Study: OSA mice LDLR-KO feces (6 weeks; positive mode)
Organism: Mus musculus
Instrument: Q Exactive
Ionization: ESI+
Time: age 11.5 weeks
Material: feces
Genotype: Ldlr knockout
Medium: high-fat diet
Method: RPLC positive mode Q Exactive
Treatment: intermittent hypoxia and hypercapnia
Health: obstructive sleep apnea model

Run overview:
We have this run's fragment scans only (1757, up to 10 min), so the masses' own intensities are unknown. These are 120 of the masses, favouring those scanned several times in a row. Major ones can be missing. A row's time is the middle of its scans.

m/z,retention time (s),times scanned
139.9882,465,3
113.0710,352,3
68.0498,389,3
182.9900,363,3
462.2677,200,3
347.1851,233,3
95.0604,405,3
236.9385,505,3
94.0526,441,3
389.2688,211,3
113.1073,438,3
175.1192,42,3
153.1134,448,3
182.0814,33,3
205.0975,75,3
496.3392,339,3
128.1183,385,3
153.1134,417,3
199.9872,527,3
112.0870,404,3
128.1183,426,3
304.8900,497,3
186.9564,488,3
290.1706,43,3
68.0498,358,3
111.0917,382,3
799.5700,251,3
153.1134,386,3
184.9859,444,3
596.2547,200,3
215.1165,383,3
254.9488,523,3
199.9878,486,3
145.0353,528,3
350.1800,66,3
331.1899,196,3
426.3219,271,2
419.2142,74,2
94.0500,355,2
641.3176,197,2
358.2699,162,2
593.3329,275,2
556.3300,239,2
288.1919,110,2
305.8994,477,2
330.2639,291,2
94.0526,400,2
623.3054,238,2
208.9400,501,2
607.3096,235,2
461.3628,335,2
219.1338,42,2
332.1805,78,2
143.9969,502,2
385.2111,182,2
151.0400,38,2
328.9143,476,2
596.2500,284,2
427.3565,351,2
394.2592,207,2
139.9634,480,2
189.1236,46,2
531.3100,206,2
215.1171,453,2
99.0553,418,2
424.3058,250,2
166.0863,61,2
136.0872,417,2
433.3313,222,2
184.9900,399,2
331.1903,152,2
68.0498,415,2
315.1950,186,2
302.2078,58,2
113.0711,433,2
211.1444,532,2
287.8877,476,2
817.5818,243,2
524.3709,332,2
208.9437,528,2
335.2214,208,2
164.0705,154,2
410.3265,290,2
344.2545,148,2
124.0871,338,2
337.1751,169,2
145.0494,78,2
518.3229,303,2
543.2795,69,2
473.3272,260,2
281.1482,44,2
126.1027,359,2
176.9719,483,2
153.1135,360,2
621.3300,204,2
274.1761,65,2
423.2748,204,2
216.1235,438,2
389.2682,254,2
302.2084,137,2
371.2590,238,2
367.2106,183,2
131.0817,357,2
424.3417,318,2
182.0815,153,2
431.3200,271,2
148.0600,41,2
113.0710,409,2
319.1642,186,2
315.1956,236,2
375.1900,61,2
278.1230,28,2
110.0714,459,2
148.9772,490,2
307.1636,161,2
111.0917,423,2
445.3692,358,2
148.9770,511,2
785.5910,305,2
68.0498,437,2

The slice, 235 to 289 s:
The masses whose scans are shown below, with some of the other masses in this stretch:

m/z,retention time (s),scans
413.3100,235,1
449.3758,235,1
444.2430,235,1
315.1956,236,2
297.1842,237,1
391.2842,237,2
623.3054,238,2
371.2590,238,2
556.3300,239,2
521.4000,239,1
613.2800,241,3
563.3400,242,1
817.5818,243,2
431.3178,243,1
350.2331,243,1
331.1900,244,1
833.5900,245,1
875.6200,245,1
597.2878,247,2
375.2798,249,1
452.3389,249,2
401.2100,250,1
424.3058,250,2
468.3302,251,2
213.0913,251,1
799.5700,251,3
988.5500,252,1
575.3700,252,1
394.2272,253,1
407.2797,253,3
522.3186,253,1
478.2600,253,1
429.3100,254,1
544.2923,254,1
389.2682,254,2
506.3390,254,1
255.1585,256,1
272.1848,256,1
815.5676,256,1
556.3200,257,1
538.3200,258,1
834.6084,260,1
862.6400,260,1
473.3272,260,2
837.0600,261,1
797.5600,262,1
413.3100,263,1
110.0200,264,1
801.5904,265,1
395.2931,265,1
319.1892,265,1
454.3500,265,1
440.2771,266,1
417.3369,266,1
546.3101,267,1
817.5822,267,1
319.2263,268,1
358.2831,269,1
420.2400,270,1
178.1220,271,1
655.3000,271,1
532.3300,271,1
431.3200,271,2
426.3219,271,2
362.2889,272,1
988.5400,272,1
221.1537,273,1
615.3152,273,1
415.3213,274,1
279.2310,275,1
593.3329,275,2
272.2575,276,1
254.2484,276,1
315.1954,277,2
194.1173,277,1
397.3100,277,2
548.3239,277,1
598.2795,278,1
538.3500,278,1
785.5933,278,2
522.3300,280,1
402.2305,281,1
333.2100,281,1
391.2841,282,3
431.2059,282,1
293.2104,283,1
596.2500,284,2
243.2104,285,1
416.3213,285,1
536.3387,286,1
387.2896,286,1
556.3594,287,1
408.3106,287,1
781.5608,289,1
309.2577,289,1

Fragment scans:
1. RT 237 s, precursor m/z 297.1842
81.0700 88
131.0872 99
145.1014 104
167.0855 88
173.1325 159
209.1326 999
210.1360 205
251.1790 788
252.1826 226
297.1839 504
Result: Ion C20H25O2+, likely [M+H]+ of C20H24O2; structure open. (p = 0.93).
Candidates for C20H24O2 [M+H]+, with the chance of each:
CC(C)c1ccc2c(c1)CCC1C3=C(CCC21C)C(=O)OC3: 44%
other: 56%
Peaks:
297.1839 precursor
251.1790 C19H23+ (CH2O2 lost)
209.1326 C16H17+ (C4H8O2 lost)
173.1325 C13H17+
167.0855 C13H11+
145.1014 C11H13+
81.0700 C6H9+

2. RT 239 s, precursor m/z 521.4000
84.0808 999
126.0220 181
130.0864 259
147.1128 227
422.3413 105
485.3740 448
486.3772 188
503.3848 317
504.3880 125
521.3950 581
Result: Ion C30H53N2O5+, likely [M+H]+ of C30H52N2O5; structure open. (p = 0.95). Class: Steroids and steroid derivatives.
Peaks:
521.3950 precursor
503.3848 C30H51N2O4+ (H2O lost)
485.3740 C30H49N2O3+ (2 H2O lost)
422.3413 C29H44NO+
147.1128 C6H15N2O2+
130.0864 C6H12NO2+
84.0808 C5H10N+

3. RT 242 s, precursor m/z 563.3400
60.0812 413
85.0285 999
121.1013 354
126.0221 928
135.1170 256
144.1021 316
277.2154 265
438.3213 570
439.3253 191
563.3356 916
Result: Ion C27H51N2O8S+, likely [M+H]+ of C27H50N2O8S; structure open. (p = 0.95).
Candidates for C27H50N2O8S [M+H]+, with the chance of each:
C[N+](C)(C)CC(CC(=O)[O-])OC(=O)CCCCCCCC=CCCCCCCCC(=O)NCCS(=O)(=O)O (in silico): 19%
other: 81%
Peaks:
563.3356 precursor
277.2154 C18H29O2+
144.1021 C7H14NO2+
135.1170 C10H15+
126.0221 C2H8NO3S+
121.1013 C9H13+
85.0285 C4H5O2+
60.0812 C3H10N+

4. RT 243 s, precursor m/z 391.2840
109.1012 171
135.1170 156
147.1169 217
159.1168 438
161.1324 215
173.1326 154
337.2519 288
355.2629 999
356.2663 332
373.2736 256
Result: Ion formula C24H39O4+; adduct and structure open. (p = 1.00).
Peaks:
373.2736 C24H37O3+ (H2O lost)
355.2629 C24H35O2+ (2 H2O lost)
337.2519 C24H33O+ (3 H2O lost)
173.1326 C13H17+
161.1324 C12H17+
159.1168 C12H15+
147.1169 C11H15+
135.1170 C10H15+
109.1012 C8H13+

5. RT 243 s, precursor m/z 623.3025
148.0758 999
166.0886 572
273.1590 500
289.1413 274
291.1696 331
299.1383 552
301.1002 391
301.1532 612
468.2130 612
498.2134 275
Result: Best ion formula, uncertain: C33H43N4O8+. (p = 0.65).
Peaks:
498.2134 C27H32NO8+
468.2130 C25H30N3O6+
301.1002 C24H13+
299.1383 C17H19N2O3+
291.1696 C16H23N2O3+
273.1590 C16H21N2O2+
148.0758 C9H10NO+

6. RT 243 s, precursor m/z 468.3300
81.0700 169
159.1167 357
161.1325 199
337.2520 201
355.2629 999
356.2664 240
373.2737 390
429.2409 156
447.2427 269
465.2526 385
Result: Ion C26H46NO6+, likely [M+NH4]+ of C26H42O6; structure open. (p = 0.85).
Peaks:
373.2737 C24H37O3+
355.2629 C24H35O2+
337.2520 C24H33O+
161.1325 C12H17+
159.1167 C12H15+
81.0700 C6H9+

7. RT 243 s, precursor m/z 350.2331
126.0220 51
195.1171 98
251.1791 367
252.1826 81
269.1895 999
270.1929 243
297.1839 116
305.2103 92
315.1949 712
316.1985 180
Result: Tentatively CC(C)(O)c1ccc2c(c1)C(O)CC1C(C)(C(=O)O)CCCC21C or a related isomer (C20H28O4, [M+NH4]+). (p = 0.65).
Candidates for C20H28O4 [M+NH4]+, with the chance of each:
CC(C)(O)c1ccc2c(c1)C(O)CC1C(C)(C(=O)O)CCCC21C: 28%
CC(CO)c1ccc2c(c1)C(O)CC1C(C)(C(=O)O)CCCC21C: 12%
1beta,7beta-Dihydroxydehydroabietic acid, CC(C)c1ccc2c(c1)C(O)CC1C(C)(C(=O)O)CCC(O)C21C: 5%
CC(C)(O)c1ccc2c(c1)CCC1C(C)(C(=O)O)CCC(O)C21C: 3%
CC(O)(CO)c1ccc2c(c1)CCC1C(C)(C(=O)O)CCCC21C: 3%
other: 49%
Peaks:
315.1949 C20H27O3+ (H2O + NH3 lost)
305.2103 C19H29O3+ (CH3NO lost)
297.1839 C20H25O2+ (2 H2O + NH3 lost)
269.1895 C19H25O+
251.1791 C19H23+

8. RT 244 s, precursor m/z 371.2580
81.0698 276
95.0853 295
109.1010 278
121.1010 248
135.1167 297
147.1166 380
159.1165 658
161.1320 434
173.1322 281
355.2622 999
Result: Ion formula C24H35O3+; adduct and structure open. (p = 0.96).
Peaks:
173.1322 C13H17+
161.1320 C12H17+
159.1165 C12H15+
147.1166 C11H15+
135.1167 C10H15+
121.1010 C9H13+
109.1010 C8H13+
95.0853 C7H11+
81.0698 C6H9+

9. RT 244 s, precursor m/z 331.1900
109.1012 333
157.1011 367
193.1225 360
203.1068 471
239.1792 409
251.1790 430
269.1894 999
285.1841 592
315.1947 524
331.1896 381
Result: Ion C20H27O4+, likely [M+H]+ of C20H26O4; structure open. (p = 0.87).
Candidates for C20H26O4 [M+H]+, with the chance of each:
CC(C(=O)O)c1ccc2c(c1)CCC1C(C)(C(=O)O)CCCC21C: 11%
15-Hydroxy-7-oxodehydroabietic acid, CC(C)(O)c1ccc2c(c1)C(=O)CC1C(C)(C(=O)O)CCCC21C: 6%
other: 83%
Peaks:
331.1896 precursor
285.1841 C19H25O2+ (CH2O2 lost)
269.1894 C19H25O+ (CH2O3 lost)
251.1790 C19H23+ (CH4O4 lost)
239.1792 C18H23+ (C2H4O4 lost)
203.1068 C13H15O2+
193.1225 C12H17O2+
157.1011 C12H13+
109.1012 C8H13+

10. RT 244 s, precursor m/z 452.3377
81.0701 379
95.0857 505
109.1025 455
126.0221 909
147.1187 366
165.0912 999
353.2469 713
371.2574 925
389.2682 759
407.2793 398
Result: Best ion formula, uncertain: C26H46NO5+. (p = 0.90).
Peaks:
407.2793 C24H39O5+ (C2H7N lost)
389.2682 C24H37O4+
371.2574 C24H35O3+
353.2469 C24H33O2+
165.0912 C10H13O2+
109.1025 C8H13+
95.0857 C7H11+
81.0701 C6H9+

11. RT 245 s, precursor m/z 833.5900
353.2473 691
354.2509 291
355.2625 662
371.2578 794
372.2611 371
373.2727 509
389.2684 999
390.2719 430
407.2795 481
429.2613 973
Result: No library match. Formula: undetermined.

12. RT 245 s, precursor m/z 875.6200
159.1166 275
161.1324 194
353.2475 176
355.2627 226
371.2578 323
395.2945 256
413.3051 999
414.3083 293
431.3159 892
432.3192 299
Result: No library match. Formula: undetermined. Low-mass fragments fit 161.1324 C12H17+, 159.1166 C12H15+.

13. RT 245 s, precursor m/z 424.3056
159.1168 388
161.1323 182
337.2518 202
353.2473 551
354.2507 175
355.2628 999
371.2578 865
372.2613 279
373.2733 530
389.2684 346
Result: Ion formula C24H42NO5+; adduct and structure open. (p = 0.98).
Peaks:
389.2684 C24H37O4+ (H2O + NH3 lost)
371.2578 C24H35O3+ (2 H2O + NH3 lost)
353.2473 C24H33O2+
161.1323 C12H17+
159.1168 C12H15+

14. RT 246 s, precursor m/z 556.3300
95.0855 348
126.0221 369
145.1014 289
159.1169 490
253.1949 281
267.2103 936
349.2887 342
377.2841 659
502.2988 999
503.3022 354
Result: Ion C29H50NO7S+, likely [M+H]+ of C29H49NO7S; structure open. (p = 0.86). Class: Steroids and steroid derivatives.
Peaks:
502.2988 C29H44NO4S+ (3 H2O lost)
377.2841 C27H37O+
349.2887 C26H37+
267.2103 C20H27+
253.1949 C19H25+
159.1169 C12H15+
145.1014 C11H13+
126.0221 C2H8NO3S+
95.0855 C7H11+

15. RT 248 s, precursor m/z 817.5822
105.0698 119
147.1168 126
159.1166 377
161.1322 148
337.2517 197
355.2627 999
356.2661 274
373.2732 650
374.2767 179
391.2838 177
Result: Ion formula C48H81O10+; adduct and structure open. (p = 1.00).
Peaks:
391.2838 C24H39O4+
373.2732 C24H37O3+
355.2627 C24H35O2+
337.2517 C24H33O+
161.1322 C12H17+
159.1166 C12H15+
147.1168 C11H15+
105.0698 C8H9+

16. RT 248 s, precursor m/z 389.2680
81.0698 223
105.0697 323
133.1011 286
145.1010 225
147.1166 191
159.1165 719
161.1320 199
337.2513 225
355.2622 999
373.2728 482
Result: Ion formula C24H37O4+; adduct and structure open. (p = 0.99).
Peaks:
161.1320 C12H17+
159.1165 C12H15+
147.1166 C11H15+
145.1010 C11H13+
133.1011 C10H13+
105.0697 C8H9+
81.0698 C6H9+

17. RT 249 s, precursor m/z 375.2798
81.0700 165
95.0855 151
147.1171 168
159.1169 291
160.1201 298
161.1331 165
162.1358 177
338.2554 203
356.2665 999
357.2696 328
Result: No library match. Formula: undetermined. Low-mass fragments fit 161.1331 C12H17+, 159.1169 C12H15+, 147.1171 C11H15+, 95.0855 C7H11+, 81.0700 C6H9+.

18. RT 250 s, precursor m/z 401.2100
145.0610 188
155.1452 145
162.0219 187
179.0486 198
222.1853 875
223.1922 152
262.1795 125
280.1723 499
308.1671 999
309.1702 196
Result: Ion C19H33N2O5S+, likely [M+H]+ of C19H32N2O5S; structure open. (p = 0.80).
Peaks:
308.1671 C17H26NO2S+ (C2H7NO3 lost)
280.1723 C16H26NOS+
262.1795 C16H24NO2+
222.1853 C14H24NO+
162.0219 C5H8NO3S+
145.0610 C5H9N2O3+

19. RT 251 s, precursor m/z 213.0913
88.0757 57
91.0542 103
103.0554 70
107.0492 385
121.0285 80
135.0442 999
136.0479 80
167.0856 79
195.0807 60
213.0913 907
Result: Tentatively Pinosylvin, Oc1cc(O)cc(C=Cc2ccccc2)c1 (C14H12O2, [M+H]+). (p = 0.62).
Candidates for C14H12O2 [M+H]+, with the chance of each:
Pinosylvin, Oc1cc(O)cc(C=Cc2ccccc2)c1: 62%
2-phenyl-2,3-dihydro-1-benzofuran-4-ol, Oc1cccc2c1CC(c1ccccc1)O2: 4%
other: 34%
Peaks:
213.0913 precursor
195.0807 C14H11O+ (H2O lost)
167.0856 C13H11+ (CH2O2 lost)
135.0442 C8H7O2+ (C6H6 lost)
121.0285 C7H5O2+ (C7H8 lost)
107.0492 C7H7O+
103.0554 C8H7+
91.0542 C7H7+

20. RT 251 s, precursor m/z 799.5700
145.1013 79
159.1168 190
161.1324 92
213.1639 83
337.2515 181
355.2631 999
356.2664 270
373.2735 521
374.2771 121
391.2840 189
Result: Best ion formula, uncertain: C48H79O9+. This ion alone may not settle the call. (p = 0.57).
Peaks:
391.2840 C24H39O4+
373.2735 C24H37O3+
355.2631 C24H35O2+
337.2515 C24H33O+
213.1639 C16H21+
161.1324 C12H17+
159.1168 C12H15+
145.1013 C11H13+

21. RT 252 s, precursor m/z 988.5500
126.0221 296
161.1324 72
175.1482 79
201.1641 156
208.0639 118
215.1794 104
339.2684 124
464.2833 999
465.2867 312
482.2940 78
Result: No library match. Formula: undetermined. Low-mass fragments fit 161.1324 C12H17+.

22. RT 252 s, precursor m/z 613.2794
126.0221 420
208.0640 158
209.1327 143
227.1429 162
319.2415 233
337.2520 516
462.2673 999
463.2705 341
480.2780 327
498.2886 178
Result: Tentatively 3-Sulfocholyltaurine, CC(CCC(=O)NCCS(=O)(=O)O)C1CCC2C3C(O)CC4CC(OS(=O)(=O)O)CCC4(C)C3CC(O)C12C or a related isomer (C26H45NO10S2, [M+NH4]+). (p = 0.52).
Candidates for C26H45NO10S2 [M+NH4]+, with the chance of each:
3-Sulfocholyltaurine, CC(CCC(=O)NCCS(=O)(=O)O)C1CCC2C3C(O)CC4CC(OS(=O)(=O)O)CCC4(C)C3CC(O)C12C: 28%
CC(CCC(=O)NCCS(=O)(=O)O)C1CCC2C3C(OS(=O)(=O)O)CC4CC(O)CCC4(C)C3CC(O)C12C: 14%
CC(CCC(=O)NCCS(=O)(=O)O)C1CCC2C3C(O)CC4CC(O)CCC4(C)C3CC(OS(=O)(=O)O)C12C (in silico): 3%
other: 55%
Peaks:
498.2886 C23H48NO6S2+
227.1429 C16H19O+
208.0640 C7H14NO4S+
126.0221 C2H8NO3S+

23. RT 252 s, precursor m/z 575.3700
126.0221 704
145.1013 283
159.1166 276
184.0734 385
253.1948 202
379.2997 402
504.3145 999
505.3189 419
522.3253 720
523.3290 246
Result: Level 4: C29H51NO7S | [M+NH4]+.
Peaks:
522.3253 C29H48NO5S+ (2 H2O + NH3 lost)
504.3145 C29H46NO4S+
253.1948 C19H25+
159.1166 C12H15+
145.1013 C11H13+
126.0221 C2H8NO3S+

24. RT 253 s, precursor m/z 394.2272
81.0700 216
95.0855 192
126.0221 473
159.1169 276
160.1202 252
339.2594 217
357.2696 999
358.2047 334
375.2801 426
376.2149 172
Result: Ion C18H36NO6S+, likely [M+H]+ of C18H35NO6S; structure open. A better scan would help confirm this. (p = 0.90).
Candidates for C18H35NO6S [M+H]+, with the chance of each:
O=C(O)CCCCCCCCCCCCCCC(=O)NCCS(=O)(=O)O (in silico): 15%
other: 85%
Peaks:
376.2149 C18H34NO5S+ (H2O lost)
358.2047 C18H32NO4S+ (2 H2O lost)
159.1169 C12H15+
126.0221 C2H8NO3S+
95.0855 C7H11+
81.0700 C6H9+

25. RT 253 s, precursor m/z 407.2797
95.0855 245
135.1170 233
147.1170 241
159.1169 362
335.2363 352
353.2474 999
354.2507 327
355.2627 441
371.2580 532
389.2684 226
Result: Level 3: C24H38O5 | [M+H]+ | CC(CCC(=O)O)C1CCC2C3C(=O)C(O)C4CC(O)CCC4(C)C3CCC12C or isomer.
Peaks:
389.2684 C24H37O4+ (H2O lost)
371.2580 C24H35O3+ (2 H2O lost)
353.2474 C24H33O2+ (3 H2O lost)
335.2363 C24H31O+
159.1169 C12H15+
147.1170 C11H15+
135.1170 C10H15+
95.0855 C7H11+

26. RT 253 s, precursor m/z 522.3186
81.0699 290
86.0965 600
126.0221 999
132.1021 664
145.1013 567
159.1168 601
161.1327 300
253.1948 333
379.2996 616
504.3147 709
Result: Elutes with scan 23, and the two masses fit one molecule, C29H51NO7S, as [M+NH4]+ there and [M+H-2H2O]+ here. Without that clue: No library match. Formula: undetermined. Low-mass fragments fit 161.1327 C12H17+, 159.1168 C12H15+, 145.1013 C11H13+, 86.0965 C5H12N+, 81.0699 C6H9+.

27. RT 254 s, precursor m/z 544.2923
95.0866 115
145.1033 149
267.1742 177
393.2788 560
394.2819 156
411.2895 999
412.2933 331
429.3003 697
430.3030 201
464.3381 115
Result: Ion C27H46NO8S+, likely [M+NH4]+ of C27H42O8S; structure open. (p = 0.95). Class: Steroids and steroid derivatives.
Peaks:
464.3381 C27H46NO5+ (SO3 lost)
429.3003 C24H45O4S+
411.2895 C24H43O3S+
267.1742 C19H23O+
145.1033 C8H17S+
95.0866 C7H11+

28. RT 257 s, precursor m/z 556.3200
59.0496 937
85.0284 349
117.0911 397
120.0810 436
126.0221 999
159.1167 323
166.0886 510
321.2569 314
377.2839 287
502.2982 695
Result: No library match. Ranked ion formulas (unconfirmed): C23H52NNaO10P+, score 0.67. Under C23H52NNaO10P+: assigned ions: 377.2839 C20H42O4P+, 321.2569 C17H38O3P+, 159.1167 C12H15+, 120.0810 C8H10N+, 117.0911 C6H13O2+, 85.0284 C4H5O2+, 59.0496 C3H7O+.

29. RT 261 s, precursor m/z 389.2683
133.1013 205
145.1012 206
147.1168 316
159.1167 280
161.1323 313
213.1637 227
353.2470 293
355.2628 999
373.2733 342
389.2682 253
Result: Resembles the [M+H-2H2O]+ spectrum of Muricholic acid (CC(CCC(=O)O)C1CCC2C3C(O)C(O)C4CC(O)CCC4(C)C3CCC12C, m/z 373.2737); the precursor differs by +O. 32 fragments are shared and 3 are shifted. Ion formula C24H37O4+. Most simply an extra oxygen (hydroxylated or oxidized form), position undetermined. The scaffold is a hypothesis.
Peaks:
389.2682 precursor
353.2470 C24H33O2+ (2 H2O lost)
213.1637 C16H21+
161.1323 C12H17+
159.1167 C12H15+
147.1168 C11H15+
145.1012 C11H13+
133.1013 C10H13+

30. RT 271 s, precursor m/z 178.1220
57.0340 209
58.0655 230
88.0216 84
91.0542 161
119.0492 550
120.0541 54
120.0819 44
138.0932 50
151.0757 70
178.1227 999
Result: Ion formula C11H16NO+; adduct and structure open. (p = 1.00).
Candidates for C11H16NO [M]+, with the chance of each:
(3-formylphenyl)methyl-trimethylazanium, C[N+](C)(C)Cc1cccc(C=O)c1: 23%
(2-formylphenyl)methyl-trimethylazanium, C[N+](C)(C)Cc1ccccc1C=O: 23%
trimethyl(phenacyl)azanium, C[N+](C)(C)CC(=O)c1ccccc1: 16%
(4-formylphenyl)methyl-trimethylazanium, C[N+](C)(C)Cc1ccc(C=O)cc1: 4%
other: 34%
Peaks:
178.1227 precursor
120.0819 C8H10N+ (C3H6O lost)
119.0492 C8H7O+ (C3H9N lost)
91.0542 C7H7+ (C4H9NO lost)
58.0655 C3H8N+
57.0340 C3H5O+

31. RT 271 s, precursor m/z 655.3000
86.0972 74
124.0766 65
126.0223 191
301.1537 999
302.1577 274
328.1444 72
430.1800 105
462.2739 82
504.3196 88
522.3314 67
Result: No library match. Formula: undetermined. Low-mass fragments fit 124.0766 C7H10NO+, 86.0972 C5H12N+.

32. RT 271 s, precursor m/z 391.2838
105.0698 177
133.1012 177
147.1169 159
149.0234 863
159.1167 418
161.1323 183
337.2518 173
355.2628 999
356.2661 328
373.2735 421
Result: Ion formula C24H39O4+; adduct and structure open. (p = 1.00).
Peaks:
373.2735 C24H37O3+ (H2O lost)
355.2628 C24H35O2+ (2 H2O lost)
337.2518 C24H33O+ (3 H2O lost)
161.1323 C12H17+
159.1167 C12H15+
149.0234 C8H5O3+
147.1169 C11H15+
133.1012 C10H13+
105.0698 C8H9+

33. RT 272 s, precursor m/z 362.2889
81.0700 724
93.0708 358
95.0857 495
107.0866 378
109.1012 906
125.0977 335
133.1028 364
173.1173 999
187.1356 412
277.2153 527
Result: Ion formula C19H40NO5+; adduct and structure open. (p = 0.99).
Peaks:
277.2153 C18H29O2+
173.1173 C9H17O3+
109.1012 C8H13+
107.0866 C8H11+
95.0857 C7H11+
93.0708 C7H9+
81.0700 C6H9+

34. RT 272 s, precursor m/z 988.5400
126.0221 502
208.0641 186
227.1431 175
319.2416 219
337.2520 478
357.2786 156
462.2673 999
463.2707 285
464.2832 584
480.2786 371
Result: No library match. Formula: undetermined.

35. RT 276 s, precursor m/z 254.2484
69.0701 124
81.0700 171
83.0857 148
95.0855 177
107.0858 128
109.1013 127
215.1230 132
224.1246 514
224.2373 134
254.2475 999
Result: Best ion formula, uncertain: C16H32NO+. (p = 0.78).
Peaks:
254.2475 precursor
224.2373 C15H30N+ (CH2O lost)
109.1013 C8H13+
107.0858 C8H11+
95.0855 C7H11+
83.0857 C6H11+
81.0700 C6H9+
69.0701 C5H9+

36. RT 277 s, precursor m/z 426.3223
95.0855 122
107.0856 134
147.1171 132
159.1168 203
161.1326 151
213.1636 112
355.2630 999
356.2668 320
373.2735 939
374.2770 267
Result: cholic acid, CC(CCC(=O)O)C1CCC2C3C(O)CC4CC(O)CCC4(C)C3CC(O)C12C or a close isomer (C24H40O5, [M+NH4]+). (p = 0.97).
Candidates for C24H40O5 [M+NH4]+, with the chance of each:
cholic acid, CC(CCC(=O)O)C1CCC2C3C(O)CC4CC(O)CCC4(C)C3CC(O)C12C: 44%
Muricholic acid, CC(CCC(=O)O)C1CCC2C3C(O)C(O)C4CC(O)CCC4(C)C3CCC12C: 10%
CC(CCC(=O)O)C1C(O)CC2C3C(O)CC4CCCCC4(C)C3CC(O)C21C: 7%
CC(CCC(=O)O)C1CC(O)C2C3CCC4CC(O)CCC4(C)C3C(O)CC12C: 5%
1,3,12-Trihydroxycholan-24-oic acid, CC(CCC(=O)O)C1CCC2C3CCC4CC(O)CC(O)C4(C)C3CC(O)C12C: 4%
other: 30%
Peaks:
373.2735 C24H37O3+ (2 H2O + NH3 lost)
355.2630 C24H35O2+
213.1636 C16H21+
161.1326 C12H17+
159.1168 C12H15+
147.1171 C11H15+
107.0856 C8H11+
95.0855 C7H11+

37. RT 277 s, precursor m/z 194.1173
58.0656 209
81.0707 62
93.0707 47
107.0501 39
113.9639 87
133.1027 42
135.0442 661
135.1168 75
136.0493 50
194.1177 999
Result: Ion formula C11H16NO2+; adduct and structure open. (p = 1.00).
Peaks:
194.1177 precursor
135.1168 C10H15+ (CHNO2 lost)
135.0442 C8H7O2+ (C3H9N lost)
107.0501 C7H7O+ (C4H9NO lost)
93.0707 C7H9+
81.0707 C6H9+
58.0656 C3H8N+

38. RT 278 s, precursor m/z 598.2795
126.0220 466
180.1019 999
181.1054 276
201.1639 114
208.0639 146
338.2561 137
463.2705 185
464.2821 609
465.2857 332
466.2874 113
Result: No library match. Formula: undetermined.

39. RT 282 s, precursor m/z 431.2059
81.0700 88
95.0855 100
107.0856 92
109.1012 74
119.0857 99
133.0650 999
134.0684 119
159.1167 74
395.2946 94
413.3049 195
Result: Best ion formula, uncertain: C24H31O7+. This ion alone may not settle the call. (p = 0.70).
Peaks:
159.1167 C12H15+
133.0650 C9H9O+
119.0857 C9H11+
109.1012 C8H13+
107.0856 C8H11+
95.0855 C7H11+
81.0700 C6H9+

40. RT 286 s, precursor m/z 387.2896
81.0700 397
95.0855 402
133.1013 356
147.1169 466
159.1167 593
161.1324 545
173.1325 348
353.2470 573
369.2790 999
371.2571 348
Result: Ion formula C25H39O3+; adduct and structure open. (p = 1.00). Class: Steroids and steroid derivatives.
Peaks:
371.2571 C24H35O3+ (CH4 lost)
369.2790 C25H37O2+ (H2O lost)
353.2470 C24H33O2+
173.1325 C13H17+
161.1324 C12H17+
159.1167 C12H15+
147.1169 C11H15+
133.1013 C10H13+
95.0855 C7H11+
81.0700 C6H9+

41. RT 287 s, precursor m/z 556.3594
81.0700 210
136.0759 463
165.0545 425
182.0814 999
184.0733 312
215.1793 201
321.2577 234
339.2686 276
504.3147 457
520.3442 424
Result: C33H49NO6, [M+H]+: Tyr-CDCA or an isomer (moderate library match). CC(CCC(=O)NC(Cc1ccc(O)cc1)C(=O)O)C1CCC2C3C(O)CC4CC(O)CCC4(C)C3CCC12C Could also be Tyr-HDCA (CC(CCC(=O)NC(Cc1ccc(O)cc1)C(=O)O)C1CCC2C3CC(O)C4CC(O)CCC4(C)C3CCC12C).
Peaks:
520.3442 C33H46NO4+ (2 H2O lost)
339.2686 C24H35O+
321.2577 C24H33+
215.1793 C16H23+
182.0814 C9H12NO3+
165.0545 C9H9O3+
136.0759 C8H10NO+
81.0700 C6H9+

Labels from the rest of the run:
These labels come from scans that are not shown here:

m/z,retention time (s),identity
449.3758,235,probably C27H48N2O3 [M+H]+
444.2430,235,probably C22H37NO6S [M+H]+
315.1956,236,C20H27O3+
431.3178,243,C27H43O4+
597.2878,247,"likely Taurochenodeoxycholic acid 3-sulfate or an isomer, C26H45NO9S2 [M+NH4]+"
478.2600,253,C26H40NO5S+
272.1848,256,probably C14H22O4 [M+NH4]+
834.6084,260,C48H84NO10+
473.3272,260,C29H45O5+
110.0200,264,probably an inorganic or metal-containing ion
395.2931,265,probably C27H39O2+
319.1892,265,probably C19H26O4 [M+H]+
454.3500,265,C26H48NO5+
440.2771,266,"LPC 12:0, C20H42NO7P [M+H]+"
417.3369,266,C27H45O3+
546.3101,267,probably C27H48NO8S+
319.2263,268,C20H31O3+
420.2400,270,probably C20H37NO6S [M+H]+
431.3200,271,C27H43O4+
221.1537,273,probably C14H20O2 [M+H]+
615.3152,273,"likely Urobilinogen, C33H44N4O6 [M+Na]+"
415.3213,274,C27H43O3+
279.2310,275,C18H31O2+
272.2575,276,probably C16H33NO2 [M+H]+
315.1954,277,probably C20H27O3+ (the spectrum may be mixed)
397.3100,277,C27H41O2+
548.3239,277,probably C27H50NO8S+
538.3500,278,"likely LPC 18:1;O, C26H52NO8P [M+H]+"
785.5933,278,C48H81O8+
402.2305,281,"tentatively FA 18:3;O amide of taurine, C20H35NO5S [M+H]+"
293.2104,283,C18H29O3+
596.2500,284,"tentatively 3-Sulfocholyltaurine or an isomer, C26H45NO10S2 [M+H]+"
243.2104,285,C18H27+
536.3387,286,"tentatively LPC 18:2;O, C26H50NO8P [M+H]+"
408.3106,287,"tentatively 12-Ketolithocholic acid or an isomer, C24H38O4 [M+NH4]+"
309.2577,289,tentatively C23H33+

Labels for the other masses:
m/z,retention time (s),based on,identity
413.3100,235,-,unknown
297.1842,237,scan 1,probably C20H24O2 [M+H]+
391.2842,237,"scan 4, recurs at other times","C24H39O4+ (perhaps background, or a peak's tail)"
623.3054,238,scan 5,tentatively C33H43N4O8+
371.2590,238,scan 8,C24H35O3+
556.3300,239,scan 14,probably C29H49NO7S [M+H]+
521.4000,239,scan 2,probably C30H52N2O5 [M+H]+
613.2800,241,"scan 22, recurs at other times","tentatively 3-Sulfocholyltaurine or an isomer, C26H45NO10S2 [M+NH4]+ (perhaps background, or a peak's tail)"
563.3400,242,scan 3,probably C27H50N2O8S [M+H]+
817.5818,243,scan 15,C48H81O10+
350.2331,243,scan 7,"tentatively CC(C)(O)c1ccc2c(c1)C(O)CC1C(C)(C(=O)O)CCCC21C or an isomer, C20H28O4 [M+NH4]+"
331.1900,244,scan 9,probably C20H26O4 [M+H]+
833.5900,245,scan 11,unknown
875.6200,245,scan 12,unknown
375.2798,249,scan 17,unknown
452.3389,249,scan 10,tentatively C26H46NO5+
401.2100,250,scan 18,probably C19H32N2O5S [M+H]+
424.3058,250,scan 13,C24H42NO5+
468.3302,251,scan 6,probably C26H42O6 [M+NH4]+
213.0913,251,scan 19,"tentatively Pinosylvin, C14H12O2 [M+H]+"
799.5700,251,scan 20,tentatively C48H79O9+
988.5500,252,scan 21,unknown
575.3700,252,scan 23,probably C29H51NO7S [M+NH4]+
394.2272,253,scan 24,probably C18H35NO6S [M+H]+
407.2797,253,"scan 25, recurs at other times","tentatively CC(CCC(=O)O)C1CCC2C3C(=O)C(O)C4CC(O)CCC4(C)C3CCC12C or an isomer, C24H38O5 [M+H]+ (perhaps background, or a peak's tail)"
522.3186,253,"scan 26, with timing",probably [M+H-2H2O]+ of the molecule that gives 575.3700 (C29H51NO7S)
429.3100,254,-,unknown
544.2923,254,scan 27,probably C27H42O8S [M+NH4]+
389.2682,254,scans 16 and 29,C24H37O4+
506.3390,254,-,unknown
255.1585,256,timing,probably [M+H]+ of the molecule that gives 272.1848 (C14H22O4)
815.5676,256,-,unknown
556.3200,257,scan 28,unknown
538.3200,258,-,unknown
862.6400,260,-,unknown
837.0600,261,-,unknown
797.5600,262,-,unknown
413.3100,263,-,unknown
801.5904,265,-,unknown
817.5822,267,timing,probably [2M+H]+ of the molecule that gives 426.3219 (cholic acid or an isomer)
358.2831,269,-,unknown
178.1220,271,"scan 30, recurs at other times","C11H16NO+ (perhaps background, or a peak's tail)"
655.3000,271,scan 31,unknown
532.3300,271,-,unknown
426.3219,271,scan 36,"cholic acid or an isomer, C24H40O5 [M+NH4]+"
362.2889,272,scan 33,C19H40NO5+
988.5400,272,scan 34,unknown
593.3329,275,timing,probably [M+H]+ of the molecule that gives 615.3152 (likely Urobilinogen)
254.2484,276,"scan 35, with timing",probably [M+H-H2O]+ of the molecule that gives 272.2575 (C16H33NO2)
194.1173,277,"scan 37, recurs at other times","C11H16NO2+ (perhaps background, or a peak's tail)"
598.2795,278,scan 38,unknown
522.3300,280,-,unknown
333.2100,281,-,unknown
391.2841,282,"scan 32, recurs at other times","C24H39O4+ (perhaps background, or a peak's tail)"
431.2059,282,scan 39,tentatively C24H31O7+
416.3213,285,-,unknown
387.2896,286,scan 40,C25H39O3+
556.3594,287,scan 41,"tentatively Tyr-CDCA or an isomer, C33H49NO6 [M+H]+"
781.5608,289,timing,probably [2M+H]+ of the molecule that gives 408.3106 (tentatively 12-Ketolithocholic acid or an isomer)

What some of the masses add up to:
- At 252 s, 2 masses probably come from one molecule, C29H51NO7S: 575.3700 [M+NH4]+ and 522.3186 [M+H-2H2O]+.
- At 256 s, 2 masses probably come from one molecule, C14H22O4: 272.1848 [M+NH4]+ and 255.1585 [M+H]+.
- At 271 s, 2 masses probably come from one molecule, cholic acid or an isomer (C24H40O5): 426.3219 [M+NH4]+ and 817.5822 [2M+H]+.
- At 273 s, 2 masses probably come from one molecule, likely Urobilinogen (C33H44N4O6): 615.3152 [M+Na]+ and 593.3329 [M+H]+.
- At 276 s, 2 masses probably come from one molecule, C16H33NO2: 272.2575 [M+H]+ and 254.2484 [M+H-H2O]+.
- At 287 s, 2 masses probably come from one molecule, tentatively 12-Ketolithocholic acid or an isomer (C24H38O4): 408.3106 [M+NH4]+ and 781.5608 [2M+H]+.